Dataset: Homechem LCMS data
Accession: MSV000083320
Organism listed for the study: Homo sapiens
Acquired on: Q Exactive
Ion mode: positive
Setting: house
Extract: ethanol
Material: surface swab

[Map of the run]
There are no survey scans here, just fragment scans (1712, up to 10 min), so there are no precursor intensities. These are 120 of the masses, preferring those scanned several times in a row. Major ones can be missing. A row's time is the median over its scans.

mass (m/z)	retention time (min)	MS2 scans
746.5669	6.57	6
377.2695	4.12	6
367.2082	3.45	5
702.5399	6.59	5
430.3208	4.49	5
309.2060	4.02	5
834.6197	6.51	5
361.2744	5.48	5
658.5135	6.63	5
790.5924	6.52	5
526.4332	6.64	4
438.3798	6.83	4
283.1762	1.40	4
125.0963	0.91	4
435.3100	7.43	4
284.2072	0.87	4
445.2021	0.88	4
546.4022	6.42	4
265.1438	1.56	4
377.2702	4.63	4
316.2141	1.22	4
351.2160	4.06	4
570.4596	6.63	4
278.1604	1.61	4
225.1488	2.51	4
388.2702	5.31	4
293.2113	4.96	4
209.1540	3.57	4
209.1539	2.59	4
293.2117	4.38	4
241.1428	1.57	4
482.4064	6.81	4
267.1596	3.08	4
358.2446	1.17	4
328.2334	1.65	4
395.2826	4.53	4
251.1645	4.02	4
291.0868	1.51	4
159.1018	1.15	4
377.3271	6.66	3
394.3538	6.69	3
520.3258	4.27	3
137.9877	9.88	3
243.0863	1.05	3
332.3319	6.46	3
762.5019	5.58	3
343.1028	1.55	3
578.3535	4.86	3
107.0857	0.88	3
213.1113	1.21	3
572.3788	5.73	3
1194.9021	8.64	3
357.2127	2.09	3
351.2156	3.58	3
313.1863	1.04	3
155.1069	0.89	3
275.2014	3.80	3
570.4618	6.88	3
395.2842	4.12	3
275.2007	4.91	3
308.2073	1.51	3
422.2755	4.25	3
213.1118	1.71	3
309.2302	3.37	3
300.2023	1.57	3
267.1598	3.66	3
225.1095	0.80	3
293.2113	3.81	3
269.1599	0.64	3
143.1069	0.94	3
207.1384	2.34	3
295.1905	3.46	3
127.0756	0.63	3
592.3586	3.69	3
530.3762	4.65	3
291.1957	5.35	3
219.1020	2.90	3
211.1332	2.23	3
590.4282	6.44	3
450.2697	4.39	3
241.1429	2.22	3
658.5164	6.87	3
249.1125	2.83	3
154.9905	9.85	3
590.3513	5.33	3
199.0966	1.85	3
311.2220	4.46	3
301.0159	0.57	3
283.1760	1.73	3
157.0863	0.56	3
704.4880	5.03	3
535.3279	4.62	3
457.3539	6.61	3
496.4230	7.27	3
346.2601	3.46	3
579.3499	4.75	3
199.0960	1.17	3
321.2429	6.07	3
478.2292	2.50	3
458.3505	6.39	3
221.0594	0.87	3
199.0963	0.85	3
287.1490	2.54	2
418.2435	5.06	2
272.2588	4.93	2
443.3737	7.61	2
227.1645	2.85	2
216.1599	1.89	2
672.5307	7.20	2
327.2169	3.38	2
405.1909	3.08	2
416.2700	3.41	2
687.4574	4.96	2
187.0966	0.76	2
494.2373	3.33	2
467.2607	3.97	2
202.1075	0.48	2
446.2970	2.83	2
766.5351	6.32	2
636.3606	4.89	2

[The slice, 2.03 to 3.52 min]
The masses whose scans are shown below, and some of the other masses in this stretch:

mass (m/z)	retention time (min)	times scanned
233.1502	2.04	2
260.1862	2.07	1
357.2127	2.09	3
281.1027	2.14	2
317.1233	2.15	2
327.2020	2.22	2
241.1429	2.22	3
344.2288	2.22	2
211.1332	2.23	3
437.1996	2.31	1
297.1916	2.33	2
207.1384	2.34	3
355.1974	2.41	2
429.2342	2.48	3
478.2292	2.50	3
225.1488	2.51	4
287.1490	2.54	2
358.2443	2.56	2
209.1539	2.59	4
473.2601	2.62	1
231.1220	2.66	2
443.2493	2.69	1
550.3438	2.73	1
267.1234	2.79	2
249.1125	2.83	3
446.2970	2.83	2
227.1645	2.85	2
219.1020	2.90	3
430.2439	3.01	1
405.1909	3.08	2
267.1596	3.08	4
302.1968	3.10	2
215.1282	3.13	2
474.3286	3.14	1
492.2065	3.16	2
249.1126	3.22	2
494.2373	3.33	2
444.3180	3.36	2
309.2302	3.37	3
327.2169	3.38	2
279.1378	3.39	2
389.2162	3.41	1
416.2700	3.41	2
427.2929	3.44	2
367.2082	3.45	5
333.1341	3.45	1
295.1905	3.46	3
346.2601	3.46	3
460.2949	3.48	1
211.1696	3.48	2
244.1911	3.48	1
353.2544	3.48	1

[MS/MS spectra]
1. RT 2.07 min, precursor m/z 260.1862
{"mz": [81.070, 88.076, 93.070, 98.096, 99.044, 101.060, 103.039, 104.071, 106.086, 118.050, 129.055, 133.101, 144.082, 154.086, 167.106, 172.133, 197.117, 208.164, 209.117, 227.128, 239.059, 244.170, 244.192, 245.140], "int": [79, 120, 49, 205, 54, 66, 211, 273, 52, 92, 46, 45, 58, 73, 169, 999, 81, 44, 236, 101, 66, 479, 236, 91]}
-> Tentative composition C13H26NO4+. Estimated probability 0.70.
Assigned peaks:
- 81.070 = C6H9+
- 88.076 = C4H10NO+
- 93.070 = C7H9+
- 98.096 = C6H12N+
- 99.044 = C5H7O2+
- 101.060 = C5H9O2+
- 103.039 = C4H7O3+
- 104.071 = C4H10NO2+
- 106.086 = C4H12NO2+
- 118.050 = C4H8NO3+
- 129.055 = C6H9O3+
- 133.101 = C10H13+
- 144.082 = C10H10N+
- 167.106 = C10H15O2+
- 172.133 = C9H18NO2+ (C4H8O2 lost)
- 197.117 = C11H17O3+

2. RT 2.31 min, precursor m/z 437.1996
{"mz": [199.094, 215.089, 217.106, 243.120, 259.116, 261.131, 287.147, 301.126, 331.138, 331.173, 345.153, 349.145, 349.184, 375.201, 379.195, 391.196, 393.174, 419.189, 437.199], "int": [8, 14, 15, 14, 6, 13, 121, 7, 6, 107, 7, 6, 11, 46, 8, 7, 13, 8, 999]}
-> Tentative composition C17H34NaO11+. Estimated probability 0.75.
Assigned peaks:
- 199.094 = C8H16NaO4+
- 215.089 = C8H16NaO5+
- 217.106 = C8H18NaO5+
- 243.120 = C10H20NaO5+
- 259.116 = C10H20NaO6+
- 261.131 = C10H22NaO6+
- 287.147 = C12H24NaO6+
- 301.126 = C12H22NaO7+
- 331.138 = C15H23O8+
- 331.173 = C14H28NaO7+
- 345.153 = C14H26NaO8+ (C3H8O3 lost)
- 349.184 = C14H30NaO8+ (C3H4O3 lost)
- 379.195 = C15H32NaO9+ (C2H2O2 lost)
- 391.196 = C16H32NaO9+ (CH2O2 lost)
- 393.174 = C15H30NaO10+ (C2H4O lost)
- 419.189 = C17H32NaO10+ (H2O lost)
- 437.199 = C17H34NaO11+ (precursor)

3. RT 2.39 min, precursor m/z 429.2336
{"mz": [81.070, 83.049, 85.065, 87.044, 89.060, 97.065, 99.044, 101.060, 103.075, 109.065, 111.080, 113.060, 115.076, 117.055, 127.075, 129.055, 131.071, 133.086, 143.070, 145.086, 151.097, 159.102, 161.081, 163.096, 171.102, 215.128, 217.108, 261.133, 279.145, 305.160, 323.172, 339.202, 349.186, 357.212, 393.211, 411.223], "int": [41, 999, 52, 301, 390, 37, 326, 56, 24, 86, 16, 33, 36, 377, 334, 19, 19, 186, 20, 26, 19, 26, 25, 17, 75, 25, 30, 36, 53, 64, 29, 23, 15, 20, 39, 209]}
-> Ion C18H37O11+, likely [M+H]+ of C18H36O11; structure open. Estimated probability 0.93.
Assigned peaks:
- 81.070 = C6H9+
- 83.049 = C5H7O+
- 85.065 = C5H9O+
- 87.044 = C4H7O2+
- 89.060 = C4H9O2+
- 99.044 = C5H7O2+
- 101.060 = C5H9O2+
- 109.065 = C7H9O+
- 117.055 = C5H9O3+
- 127.075 = C7H11O2+
- 133.086 = C6H13O3+
- 171.102 = C9H15O3+
- 279.145 = C12H23O7+
- 411.223 = C18H35O10+ (H2O lost)

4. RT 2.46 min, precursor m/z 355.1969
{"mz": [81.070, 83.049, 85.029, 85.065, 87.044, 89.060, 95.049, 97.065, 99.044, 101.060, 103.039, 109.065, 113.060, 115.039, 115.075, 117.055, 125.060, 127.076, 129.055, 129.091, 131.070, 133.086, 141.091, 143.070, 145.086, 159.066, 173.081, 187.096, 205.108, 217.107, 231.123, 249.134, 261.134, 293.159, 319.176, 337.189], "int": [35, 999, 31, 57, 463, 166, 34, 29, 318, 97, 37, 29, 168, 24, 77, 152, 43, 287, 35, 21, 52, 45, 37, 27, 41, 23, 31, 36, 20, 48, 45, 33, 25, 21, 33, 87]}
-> Tentative composition C15H31O9+. This ion alone may not settle the call. Estimated probability 0.52.
Assigned peaks:
- 83.049 = C5H7O+
- 85.065 = C5H9O+
- 87.044 = C4H7O2+
- 89.060 = C4H9O2+
- 99.044 = C5H7O2+
- 101.060 = C5H9O2+
- 113.060 = C6H9O2+
- 115.075 = C6H11O2+
- 117.055 = C5H9O3+
- 125.060 = C7H9O2+
- 127.076 = C7H11O2+
- 131.070 = C6H11O3+
- 133.086 = C6H13O3+
- 145.086 = C7H13O3+

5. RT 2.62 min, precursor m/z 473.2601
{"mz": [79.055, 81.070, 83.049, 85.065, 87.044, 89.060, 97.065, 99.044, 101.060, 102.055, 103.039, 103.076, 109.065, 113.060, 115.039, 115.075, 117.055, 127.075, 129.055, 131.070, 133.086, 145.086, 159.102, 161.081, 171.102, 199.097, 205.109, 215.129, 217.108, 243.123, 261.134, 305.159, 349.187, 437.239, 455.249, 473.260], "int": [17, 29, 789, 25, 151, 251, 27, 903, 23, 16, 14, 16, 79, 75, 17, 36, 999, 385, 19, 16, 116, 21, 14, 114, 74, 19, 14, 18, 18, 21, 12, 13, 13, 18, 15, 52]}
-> Tentative composition C20H41O12+. Estimated probability 0.78.
Assigned peaks:
- 83.049 = C5H7O+
- 87.044 = C4H7O2+
- 89.060 = C4H9O2+
- 99.044 = C5H7O2+
- 109.065 = C7H9O+
- 113.060 = C6H9O2+
- 117.055 = C5H9O3+
- 127.075 = C7H11O2+
- 133.086 = C6H13O3+
- 161.081 = C7H13O4+
- 171.102 = C9H15O3+
- 473.260 = C20H41O12+ (precursor)

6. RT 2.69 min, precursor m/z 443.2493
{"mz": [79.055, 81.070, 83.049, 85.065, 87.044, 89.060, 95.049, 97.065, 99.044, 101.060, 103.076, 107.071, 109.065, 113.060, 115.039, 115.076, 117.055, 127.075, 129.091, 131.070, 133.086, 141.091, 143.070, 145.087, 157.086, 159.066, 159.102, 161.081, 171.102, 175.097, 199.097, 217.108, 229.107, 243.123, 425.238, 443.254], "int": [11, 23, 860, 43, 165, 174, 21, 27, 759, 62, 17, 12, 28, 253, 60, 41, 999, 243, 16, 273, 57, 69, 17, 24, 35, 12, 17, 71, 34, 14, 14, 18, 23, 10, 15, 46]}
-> Tentative composition C19H39O11+. Estimated probability 0.59.
Ranked candidates for C19H38O11 [M+H]+:
- 0.11 O=C(O)CCOCCOCCOCCOCCOCCOCCOCCOCCO
- 0.89 something else
Assigned peaks:
- 83.049 = C5H7O+
- 85.065 = C5H9O+
- 87.044 = C4H7O2+
- 89.060 = C4H9O2+
- 99.044 = C5H7O2+
- 101.060 = C5H9O2+
- 113.060 = C6H9O2+
- 115.039 = C5H7O3+
- 115.076 = C6H11O2+
- 117.055 = C5H9O3+
- 127.075 = C7H11O2+
- 131.070 = C6H11O3+
- 133.086 = C6H13O3+
- 141.091 = C8H13O2+
- 161.081 = C7H13O4+
- 443.254 = C19H39O11+ (precursor)

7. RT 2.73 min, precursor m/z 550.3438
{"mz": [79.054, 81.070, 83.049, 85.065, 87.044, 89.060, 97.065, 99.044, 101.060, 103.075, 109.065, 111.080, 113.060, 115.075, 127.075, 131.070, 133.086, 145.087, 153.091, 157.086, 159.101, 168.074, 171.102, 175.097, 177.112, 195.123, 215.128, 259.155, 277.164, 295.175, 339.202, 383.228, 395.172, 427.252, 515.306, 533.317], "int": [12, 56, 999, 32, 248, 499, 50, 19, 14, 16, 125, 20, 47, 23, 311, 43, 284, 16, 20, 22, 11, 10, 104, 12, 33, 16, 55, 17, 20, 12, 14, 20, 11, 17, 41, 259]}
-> Ion C23H52NO13+, likely [M+NH4]+ of C23H48O13; structure open. Estimated probability 0.93.
Ranked candidates for C23H48O13 [M+NH4]+:
- 0.08 OCCOCCOCCOCCOCCOCC(O)COCCOCCOCCOCCOCCO (in silico)
- 0.06 OCCOCCOCCOCCOCCOCC(O)CC(O)COCCOCCOCCOCCO (in silico)
- 0.86 something else
Assigned peaks:
- 81.070 = C6H9+
- 83.049 = C5H7O+
- 87.044 = C4H7O2+
- 89.060 = C4H9O2+
- 97.065 = C6H9O+
- 109.065 = C7H9O+
- 113.060 = C6H9O2+
- 127.075 = C7H11O2+
- 131.070 = C6H11O3+
- 133.086 = C6H13O3+
- 171.102 = C9H15O3+
- 215.128 = C11H19O4+
- 515.306 = C23H47O12+ (H2O + NH3 lost)
- 533.317 = C23H49O13+ (NH3 lost)

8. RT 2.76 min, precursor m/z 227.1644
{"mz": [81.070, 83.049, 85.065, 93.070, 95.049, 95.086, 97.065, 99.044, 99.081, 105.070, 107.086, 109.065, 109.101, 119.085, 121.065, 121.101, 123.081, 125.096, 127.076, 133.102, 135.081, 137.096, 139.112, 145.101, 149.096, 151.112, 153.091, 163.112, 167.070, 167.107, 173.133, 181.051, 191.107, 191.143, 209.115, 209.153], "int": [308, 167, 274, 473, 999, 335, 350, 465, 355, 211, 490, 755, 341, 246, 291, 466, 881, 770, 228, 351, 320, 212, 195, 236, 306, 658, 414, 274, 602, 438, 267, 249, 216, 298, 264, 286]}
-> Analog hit: 5-Dodecanolide | CCCCCCCC1CCCC(=O)O1 | [M+H]+ | delta +27.9949 | +CO. Formula C13H22O3, [M+H]+. The formula is firmer than the structure.
Assigned peaks:
- 81.070 = C6H9+
- 83.049 = C5H7O+
- 85.065 = C5H9O+
- 93.070 = C7H9+
- 95.049 = C6H7O+
- 95.086 = C7H11+
- 97.065 = C6H9O+
- 99.081 = C6H11O+
- 107.086 = C8H11+
- 109.065 = C7H9O+
- 109.101 = C8H13+
- 121.065 = C8H9O+
- 121.101 = C9H13+
- 123.081 = C8H11O+
- 125.096 = C8H13O+
- 127.076 = C7H11O2+
- 137.096 = C9H13O+ (C4H10O2 lost)
- 139.112 = C9H15O+ (C4H8O2 lost)
- 145.101 = C11H13+
- 149.096 = C10H13O+
- 151.112 = C10H15O+ (C3H8O2 lost)
- 153.091 = C9H13O2+ (C4H10O lost)
- 163.112 = C11H15O+
- 167.107 = C10H15O2+ (C3H8O lost)
- 191.143 = C13H19O+ (2 H2O lost)
- 209.153 = C13H21O2+ (H2O lost)

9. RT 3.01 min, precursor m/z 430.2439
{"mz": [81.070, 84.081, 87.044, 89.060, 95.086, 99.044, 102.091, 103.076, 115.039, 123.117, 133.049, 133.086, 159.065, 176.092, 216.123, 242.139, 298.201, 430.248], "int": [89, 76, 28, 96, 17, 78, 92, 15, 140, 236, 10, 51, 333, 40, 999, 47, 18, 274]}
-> The ion is C21H36NO8+. Estimated probability 0.99.
Assigned peaks:
- 81.070 = C6H9+
- 84.081 = C5H10N+
- 89.060 = C4H9O2+
- 99.044 = C5H7O2+
- 102.091 = C5H12NO+
- 115.039 = C5H7O3+
- 123.117 = C9H15+
- 133.086 = C6H13O3+
- 159.065 = C7H11O4+
- 176.092 = C7H14NO4+
- 216.123 = C10H18NO4+
- 242.139 = C12H20NO4+
- 430.248 = C21H36NO8+ (precursor)

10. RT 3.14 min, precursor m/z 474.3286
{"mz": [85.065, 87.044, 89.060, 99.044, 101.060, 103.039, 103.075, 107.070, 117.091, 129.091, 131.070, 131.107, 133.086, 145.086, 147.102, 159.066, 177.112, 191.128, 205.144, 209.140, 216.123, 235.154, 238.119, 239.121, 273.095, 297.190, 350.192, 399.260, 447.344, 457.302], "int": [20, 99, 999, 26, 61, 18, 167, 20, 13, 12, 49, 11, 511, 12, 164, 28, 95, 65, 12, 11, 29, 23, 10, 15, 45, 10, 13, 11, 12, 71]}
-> Level 3: related to the [M+NH4]+ ion of undecaethylene glycol, OCCOCCOCCOCCOCCOCCOCCOCCOCCOCCOCCO, with -CH2O2 (-46.0055 Da). Likely C21H44O10, observed as [M+NH4]+. The formula is firmer than the structure.
Assigned peaks:
- 85.065 = C5H9O+
- 87.044 = C4H7O2+
- 89.060 = C4H9O2+
- 129.091 = C7H13O2+
- 131.070 = C6H11O3+
- 131.107 = C7H15O2+
- 133.086 = C6H13O3+
- 177.112 = C8H17O4+
- 457.302 = C21H45O10+ (NH3 lost)

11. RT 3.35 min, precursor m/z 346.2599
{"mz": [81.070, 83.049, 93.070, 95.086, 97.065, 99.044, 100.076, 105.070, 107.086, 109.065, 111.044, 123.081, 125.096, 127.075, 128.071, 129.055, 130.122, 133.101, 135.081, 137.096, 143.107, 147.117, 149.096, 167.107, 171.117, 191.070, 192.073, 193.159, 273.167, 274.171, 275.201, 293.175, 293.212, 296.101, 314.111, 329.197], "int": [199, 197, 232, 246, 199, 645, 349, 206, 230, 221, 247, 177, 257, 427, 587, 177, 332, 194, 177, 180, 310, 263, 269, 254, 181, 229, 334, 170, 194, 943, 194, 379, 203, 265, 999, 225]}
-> Tentative composition C18H36NO5+. Estimated probability 0.78.
Assigned peaks:
- 81.070 = C6H9+
- 83.049 = C5H7O+
- 93.070 = C7H9+
- 95.086 = C7H11+
- 97.065 = C6H9O+
- 99.044 = C5H7O2+
- 105.070 = C8H9+
- 107.086 = C8H11+
- 109.065 = C7H9O+
- 111.044 = C6H7O2+
- 123.081 = C8H11O+
- 125.096 = C8H13O+
- 127.075 = C7H11O2+
- 129.055 = C6H9O3+
- 133.101 = C10H13+
- 135.081 = C9H11O+
- 137.096 = C9H13O+
- 143.107 = C8H15O2+
- 147.117 = C11H15+
- 149.096 = C10H13O+
- 167.107 = C10H15O2+
- 171.117 = C13H15+
- 275.201 = C18H27O2+
- 293.212 = C18H29O3+ (2 H2O + NH3 lost)

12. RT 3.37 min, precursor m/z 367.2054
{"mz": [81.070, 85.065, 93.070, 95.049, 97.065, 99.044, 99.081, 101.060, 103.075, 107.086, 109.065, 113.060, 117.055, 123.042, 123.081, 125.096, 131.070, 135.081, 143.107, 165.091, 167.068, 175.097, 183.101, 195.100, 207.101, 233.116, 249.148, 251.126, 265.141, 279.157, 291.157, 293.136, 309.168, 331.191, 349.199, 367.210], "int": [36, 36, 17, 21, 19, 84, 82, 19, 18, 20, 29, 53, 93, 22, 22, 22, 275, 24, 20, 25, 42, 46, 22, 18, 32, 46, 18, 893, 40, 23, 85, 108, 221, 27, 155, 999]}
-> Fragments with one fitting formula: 131.070 C6H11O3+, 117.055 C5H9O3+, 113.060 C6H9O2+, 99.081 C6H11O+, 99.044 C5H7O2+.

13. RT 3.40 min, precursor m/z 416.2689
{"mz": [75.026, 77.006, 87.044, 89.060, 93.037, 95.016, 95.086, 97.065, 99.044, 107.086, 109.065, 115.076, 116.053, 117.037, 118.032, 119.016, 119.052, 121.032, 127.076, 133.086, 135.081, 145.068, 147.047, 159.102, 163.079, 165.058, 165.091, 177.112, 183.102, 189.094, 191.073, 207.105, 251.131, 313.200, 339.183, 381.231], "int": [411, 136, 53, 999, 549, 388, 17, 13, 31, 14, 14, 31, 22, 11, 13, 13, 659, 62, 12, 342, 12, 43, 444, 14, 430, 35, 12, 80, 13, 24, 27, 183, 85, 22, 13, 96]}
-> Fragments with one fitting formula: 133.086 C6H13O3+, 89.060 C4H9O2+, 87.044 C4H7O2+. Commonly read as 133.086 (polyethylene glycol unit), 89.060 (polyethylene glycol unit), though other structures fit.

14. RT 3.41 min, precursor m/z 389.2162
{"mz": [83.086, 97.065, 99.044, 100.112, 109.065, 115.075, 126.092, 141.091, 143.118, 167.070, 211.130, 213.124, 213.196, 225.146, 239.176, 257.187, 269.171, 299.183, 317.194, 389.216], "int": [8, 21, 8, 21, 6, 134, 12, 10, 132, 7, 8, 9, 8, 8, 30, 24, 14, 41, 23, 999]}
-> Ion C15H29N6O6+, likely [M+H]+ of C15H28N6O6; structure open. This scan alone may not settle the call. Estimated probability 0.72.
Assigned peaks:
- 83.086 = C6H11+
- 97.065 = C6H9O+
- 99.044 = C5H7O2+
- 100.112 = C6H14N+
- 109.065 = C7H9O+
- 115.075 = C6H11O2+
- 126.092 = C7H12NO+
- 141.091 = C8H13O2+
- 143.118 = C7H15N2O+
- 167.070 = C9H11O3+
- 213.124 = C10H17N2O3+
- 213.196 = C12H25N2O+
- 225.146 = C9H17N6O+
- 239.176 = C13H23N2O2+
- 257.187 = C13H25N2O3+
- 269.171 = C10H25N2O6+
- 299.183 = C12H23N6O3+ (C3H6O3 lost)
- 317.194 = C12H25N6O4+ (C3H4O2 lost)
- 389.216 = C15H29N6O6+ (precursor)

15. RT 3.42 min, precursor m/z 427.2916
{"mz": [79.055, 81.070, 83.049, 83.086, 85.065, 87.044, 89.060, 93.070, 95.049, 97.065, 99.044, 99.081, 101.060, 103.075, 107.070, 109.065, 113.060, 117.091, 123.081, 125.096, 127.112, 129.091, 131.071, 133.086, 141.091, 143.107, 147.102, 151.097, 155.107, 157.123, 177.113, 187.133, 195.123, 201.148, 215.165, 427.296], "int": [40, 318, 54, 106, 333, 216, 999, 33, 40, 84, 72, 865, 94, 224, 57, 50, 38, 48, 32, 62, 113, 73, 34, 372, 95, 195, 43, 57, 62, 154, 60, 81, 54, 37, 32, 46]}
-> Ion C20H43O9+, likely [M+H]+ of C20H42O9; structure open. This scan alone may not settle the call. Estimated probability 0.83.
Assigned peaks:
- 79.055 = C6H7+
- 81.070 = C6H9+
- 83.049 = C5H7O+
- 83.086 = C6H11+
- 85.065 = C5H9O+
- 87.044 = C4H7O2+
- 89.060 = C4H9O2+
- 97.065 = C6H9O+
- 99.044 = C5H7O2+
- 99.081 = C6H11O+
- 101.060 = C5H9O2+
- 103.075 = C5H11O2+
- 107.070 = C4H11O3+
- 109.065 = C7H9O+
- 117.091 = C6H13O2+
- 125.096 = C8H13O+
- 127.112 = C8H15O+
- 129.091 = C7H13O2+
- 133.086 = C6H13O3+
- 141.091 = C8H13O2+
- 143.107 = C8H15O2+
- 147.102 = C7H15O3+
- 151.097 = C6H15O4+
- 155.107 = C9H15O2+
- 157.123 = C9H17O2+
- 177.113 = C8H17O4+
- 187.133 = C10H19O3+
- 195.123 = C8H19O5+
- 427.296 = C20H43O9+ (precursor)

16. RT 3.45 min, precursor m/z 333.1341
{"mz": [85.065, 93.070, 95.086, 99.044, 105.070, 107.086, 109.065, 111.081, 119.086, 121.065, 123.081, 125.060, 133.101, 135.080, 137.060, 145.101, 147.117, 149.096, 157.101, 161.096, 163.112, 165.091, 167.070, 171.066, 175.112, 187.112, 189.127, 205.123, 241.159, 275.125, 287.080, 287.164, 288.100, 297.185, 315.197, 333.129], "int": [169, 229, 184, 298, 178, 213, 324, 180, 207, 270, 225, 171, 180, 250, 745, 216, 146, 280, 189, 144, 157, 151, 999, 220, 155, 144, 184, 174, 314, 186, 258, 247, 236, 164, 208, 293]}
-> Tentative composition C18H21O6+. Estimated probability 0.57.
Assigned peaks:
- 85.065 = C5H9O+
- 93.070 = C7H9+
- 95.086 = C7H11+
- 99.044 = C5H7O2+
- 105.070 = C8H9+
- 107.086 = C8H11+
- 109.065 = C7H9O+
- 111.081 = C7H11O+
- 119.086 = C9H11+
- 121.065 = C8H9O+
- 123.081 = C8H11O+
- 125.060 = C7H9O2+
- 133.101 = C10H13+
- 135.080 = C9H11O+
- 137.060 = C8H9O2+
- 145.101 = C11H13+
- 147.117 = C11H15+
- 149.096 = C10H13O+
- 157.101 = C12H13+
- 161.096 = C11H13O+
- 163.112 = C11H15O+
- 165.091 = C10H13O2+
- 167.070 = C9H11O3+
- 171.066 = C8H11O4+
- 175.112 = C12H15O+
- 187.112 = C13H15O+
- 189.127 = C13H17O+
- 205.123 = C13H17O2+
- 288.100 = C16H16O5+•

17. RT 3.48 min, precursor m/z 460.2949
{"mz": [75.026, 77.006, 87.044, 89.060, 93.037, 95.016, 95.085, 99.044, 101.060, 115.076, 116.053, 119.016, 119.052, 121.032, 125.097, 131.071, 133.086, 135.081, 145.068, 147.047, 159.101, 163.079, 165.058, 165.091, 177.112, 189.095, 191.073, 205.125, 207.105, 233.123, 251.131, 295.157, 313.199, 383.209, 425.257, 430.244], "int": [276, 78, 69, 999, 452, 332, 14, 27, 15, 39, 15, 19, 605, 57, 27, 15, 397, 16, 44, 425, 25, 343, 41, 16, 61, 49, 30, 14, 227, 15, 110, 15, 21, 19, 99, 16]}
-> Fragments with one fitting formula: 133.086 C6H13O3+, 89.060 C4H9O2+, 87.044 C4H7O2+. Commonly read as 133.086 (polyethylene glycol unit), 89.060 (polyethylene glycol unit), though other structures fit.

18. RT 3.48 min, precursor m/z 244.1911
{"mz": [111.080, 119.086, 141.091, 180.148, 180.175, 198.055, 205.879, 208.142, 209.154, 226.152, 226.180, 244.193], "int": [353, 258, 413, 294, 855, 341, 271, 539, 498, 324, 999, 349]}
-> The ion is C13H26NO3+. Estimated probability 0.95.
Assigned peaks:
- 111.080 = C7H11O+
- 119.086 = C9H11+
- 141.091 = C8H13O2+
- 180.175 = C12H22N+ (CH2O2 + H2O lost)
- 209.154 = C13H21O2+ (H2O + NH3 lost)
- 226.180 = C13H24NO2+ (H2O lost)
- 244.193 = C13H26NO3+ (precursor)

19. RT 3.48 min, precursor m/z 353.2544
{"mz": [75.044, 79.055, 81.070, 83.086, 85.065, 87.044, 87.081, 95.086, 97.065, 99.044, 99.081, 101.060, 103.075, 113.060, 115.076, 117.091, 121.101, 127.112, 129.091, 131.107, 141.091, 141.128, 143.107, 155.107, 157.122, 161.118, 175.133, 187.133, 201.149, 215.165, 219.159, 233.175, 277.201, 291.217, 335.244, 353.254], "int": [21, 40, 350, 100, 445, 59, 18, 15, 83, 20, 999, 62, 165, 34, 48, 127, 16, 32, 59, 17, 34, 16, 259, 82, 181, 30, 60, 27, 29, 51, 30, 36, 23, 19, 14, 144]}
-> Ion C17H37O7+, likely [M+H]+ of C17H36O7; structure open. This scan alone may not settle the call. Estimated probability 0.85.
Ranked candidates for C17H36O7 [M+H]+:
- 0.05 CC(O)COC(C)COC(C)COC(C)COC(C)COCCO (in silico)
- 0.05 CC(CO)OCC(C)OCC(C)OCC(C)OCC(C)OCCO (in silico)
- 0.90 something else
Assigned peaks:
- 79.055 = C6H7+
- 81.070 = C6H9+
- 83.086 = C6H11+
- 85.065 = C5H9O+
- 87.044 = C4H7O2+
- 97.065 = C6H9O+
- 99.081 = C6H11O+
- 101.060 = C5H9O2+
- 103.075 = C5H11O2+
- 115.076 = C6H11O2+
- 117.091 = C6H13O2+
- 129.091 = C7H13O2+
- 143.107 = C8H15O2+
- 155.107 = C9H15O2+
- 157.122 = C9H17O2+
- 175.133 = C9H19O3+
- 353.254 = C17H37O7+ (precursor)

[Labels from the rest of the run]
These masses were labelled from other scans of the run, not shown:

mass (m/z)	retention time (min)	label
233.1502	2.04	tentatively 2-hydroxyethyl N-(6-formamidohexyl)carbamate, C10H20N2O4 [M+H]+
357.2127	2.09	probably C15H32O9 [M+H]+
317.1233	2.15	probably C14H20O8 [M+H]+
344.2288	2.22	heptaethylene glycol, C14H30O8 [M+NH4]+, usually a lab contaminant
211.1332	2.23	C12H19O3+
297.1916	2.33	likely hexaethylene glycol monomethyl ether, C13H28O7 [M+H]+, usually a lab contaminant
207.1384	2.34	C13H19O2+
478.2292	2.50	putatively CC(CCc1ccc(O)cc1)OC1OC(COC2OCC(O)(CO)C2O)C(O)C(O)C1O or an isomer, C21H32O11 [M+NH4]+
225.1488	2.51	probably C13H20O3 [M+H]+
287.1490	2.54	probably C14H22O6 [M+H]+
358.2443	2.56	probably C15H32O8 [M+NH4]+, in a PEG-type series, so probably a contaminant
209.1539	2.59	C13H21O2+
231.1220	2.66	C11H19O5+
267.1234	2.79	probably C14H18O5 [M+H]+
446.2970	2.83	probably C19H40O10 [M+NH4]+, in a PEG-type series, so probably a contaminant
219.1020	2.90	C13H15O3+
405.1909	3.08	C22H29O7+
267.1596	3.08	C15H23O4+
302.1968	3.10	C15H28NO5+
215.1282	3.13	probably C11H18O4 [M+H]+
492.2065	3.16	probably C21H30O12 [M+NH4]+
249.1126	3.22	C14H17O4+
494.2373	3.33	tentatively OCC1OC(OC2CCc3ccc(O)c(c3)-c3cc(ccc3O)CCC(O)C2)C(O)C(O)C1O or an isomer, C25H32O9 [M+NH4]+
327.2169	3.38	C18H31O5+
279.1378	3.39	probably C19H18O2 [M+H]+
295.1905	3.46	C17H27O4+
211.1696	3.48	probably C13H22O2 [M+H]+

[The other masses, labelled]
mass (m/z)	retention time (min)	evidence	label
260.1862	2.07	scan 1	tentatively C13H26NO4+
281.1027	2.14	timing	probably [M+H-2H2O]+ of the molecule that gives 317.1233 (C14H20O8)
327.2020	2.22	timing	probably [M+H]+ of the molecule that gives 344.2288 (heptaethylene glycol), usually a lab contaminant
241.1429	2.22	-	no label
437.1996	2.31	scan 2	tentatively C17H34NaO11+
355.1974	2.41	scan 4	tentatively C15H31O9+
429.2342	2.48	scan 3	probably C18H36O11 [M+H]+
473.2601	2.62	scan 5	tentatively C20H41O12+
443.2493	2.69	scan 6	tentatively C19H39O11+
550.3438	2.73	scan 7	probably C23H48O13 [M+NH4]+
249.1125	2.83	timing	probably [M+H-H2O]+ of the molecule that gives 267.1234 (C14H18O5)
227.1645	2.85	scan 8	probably C13H22O3 [M+H]+
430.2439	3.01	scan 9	C21H36NO8+
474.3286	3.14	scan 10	probably C21H44O10 [M+NH4]+, in a PEG-type series, so probably a contaminant
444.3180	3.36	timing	probably [M+NH4]+ of the molecule that gives 427.2929 (C20H42O9)
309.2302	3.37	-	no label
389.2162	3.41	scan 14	probably C15H28N6O6 [M+H]+
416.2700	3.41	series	probably an ethoxylated polymer, in a series 44.026 Da apart in neutral mass
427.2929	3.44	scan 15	probably C20H42O9 [M+H]+
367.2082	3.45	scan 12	no label
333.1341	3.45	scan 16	tentatively C18H21O6+
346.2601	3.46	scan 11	tentatively C18H36NO5+
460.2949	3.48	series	probably an ethoxylated polymer, in a series 44.026 Da apart in neutral mass
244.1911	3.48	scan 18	C13H26NO3+
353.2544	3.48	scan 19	probably C17H36O7 [M+H]+

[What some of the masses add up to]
- At 2.15 min, 2 masses probably come from one molecule, C14H20O8: 317.1233 [M+H]+ and 281.1027 [M+H-2H2O]+.
- At 2.22 min, 2 masses probably come from one molecule, heptaethylene glycol (C14H30O8), usually a lab contaminant: 344.2288 [M+NH4]+ and 327.2020 [M+H]+.
- At 2.79 min, 2 masses probably come from one molecule, C14H18O5: 267.1234 [M+H]+ and 249.1125 [M+H-H2O]+.
- At 3.44 min, 2 masses probably come from one molecule, C20H42O9: 427.2929 [M+H]+ and 444.3180 [M+NH4]+.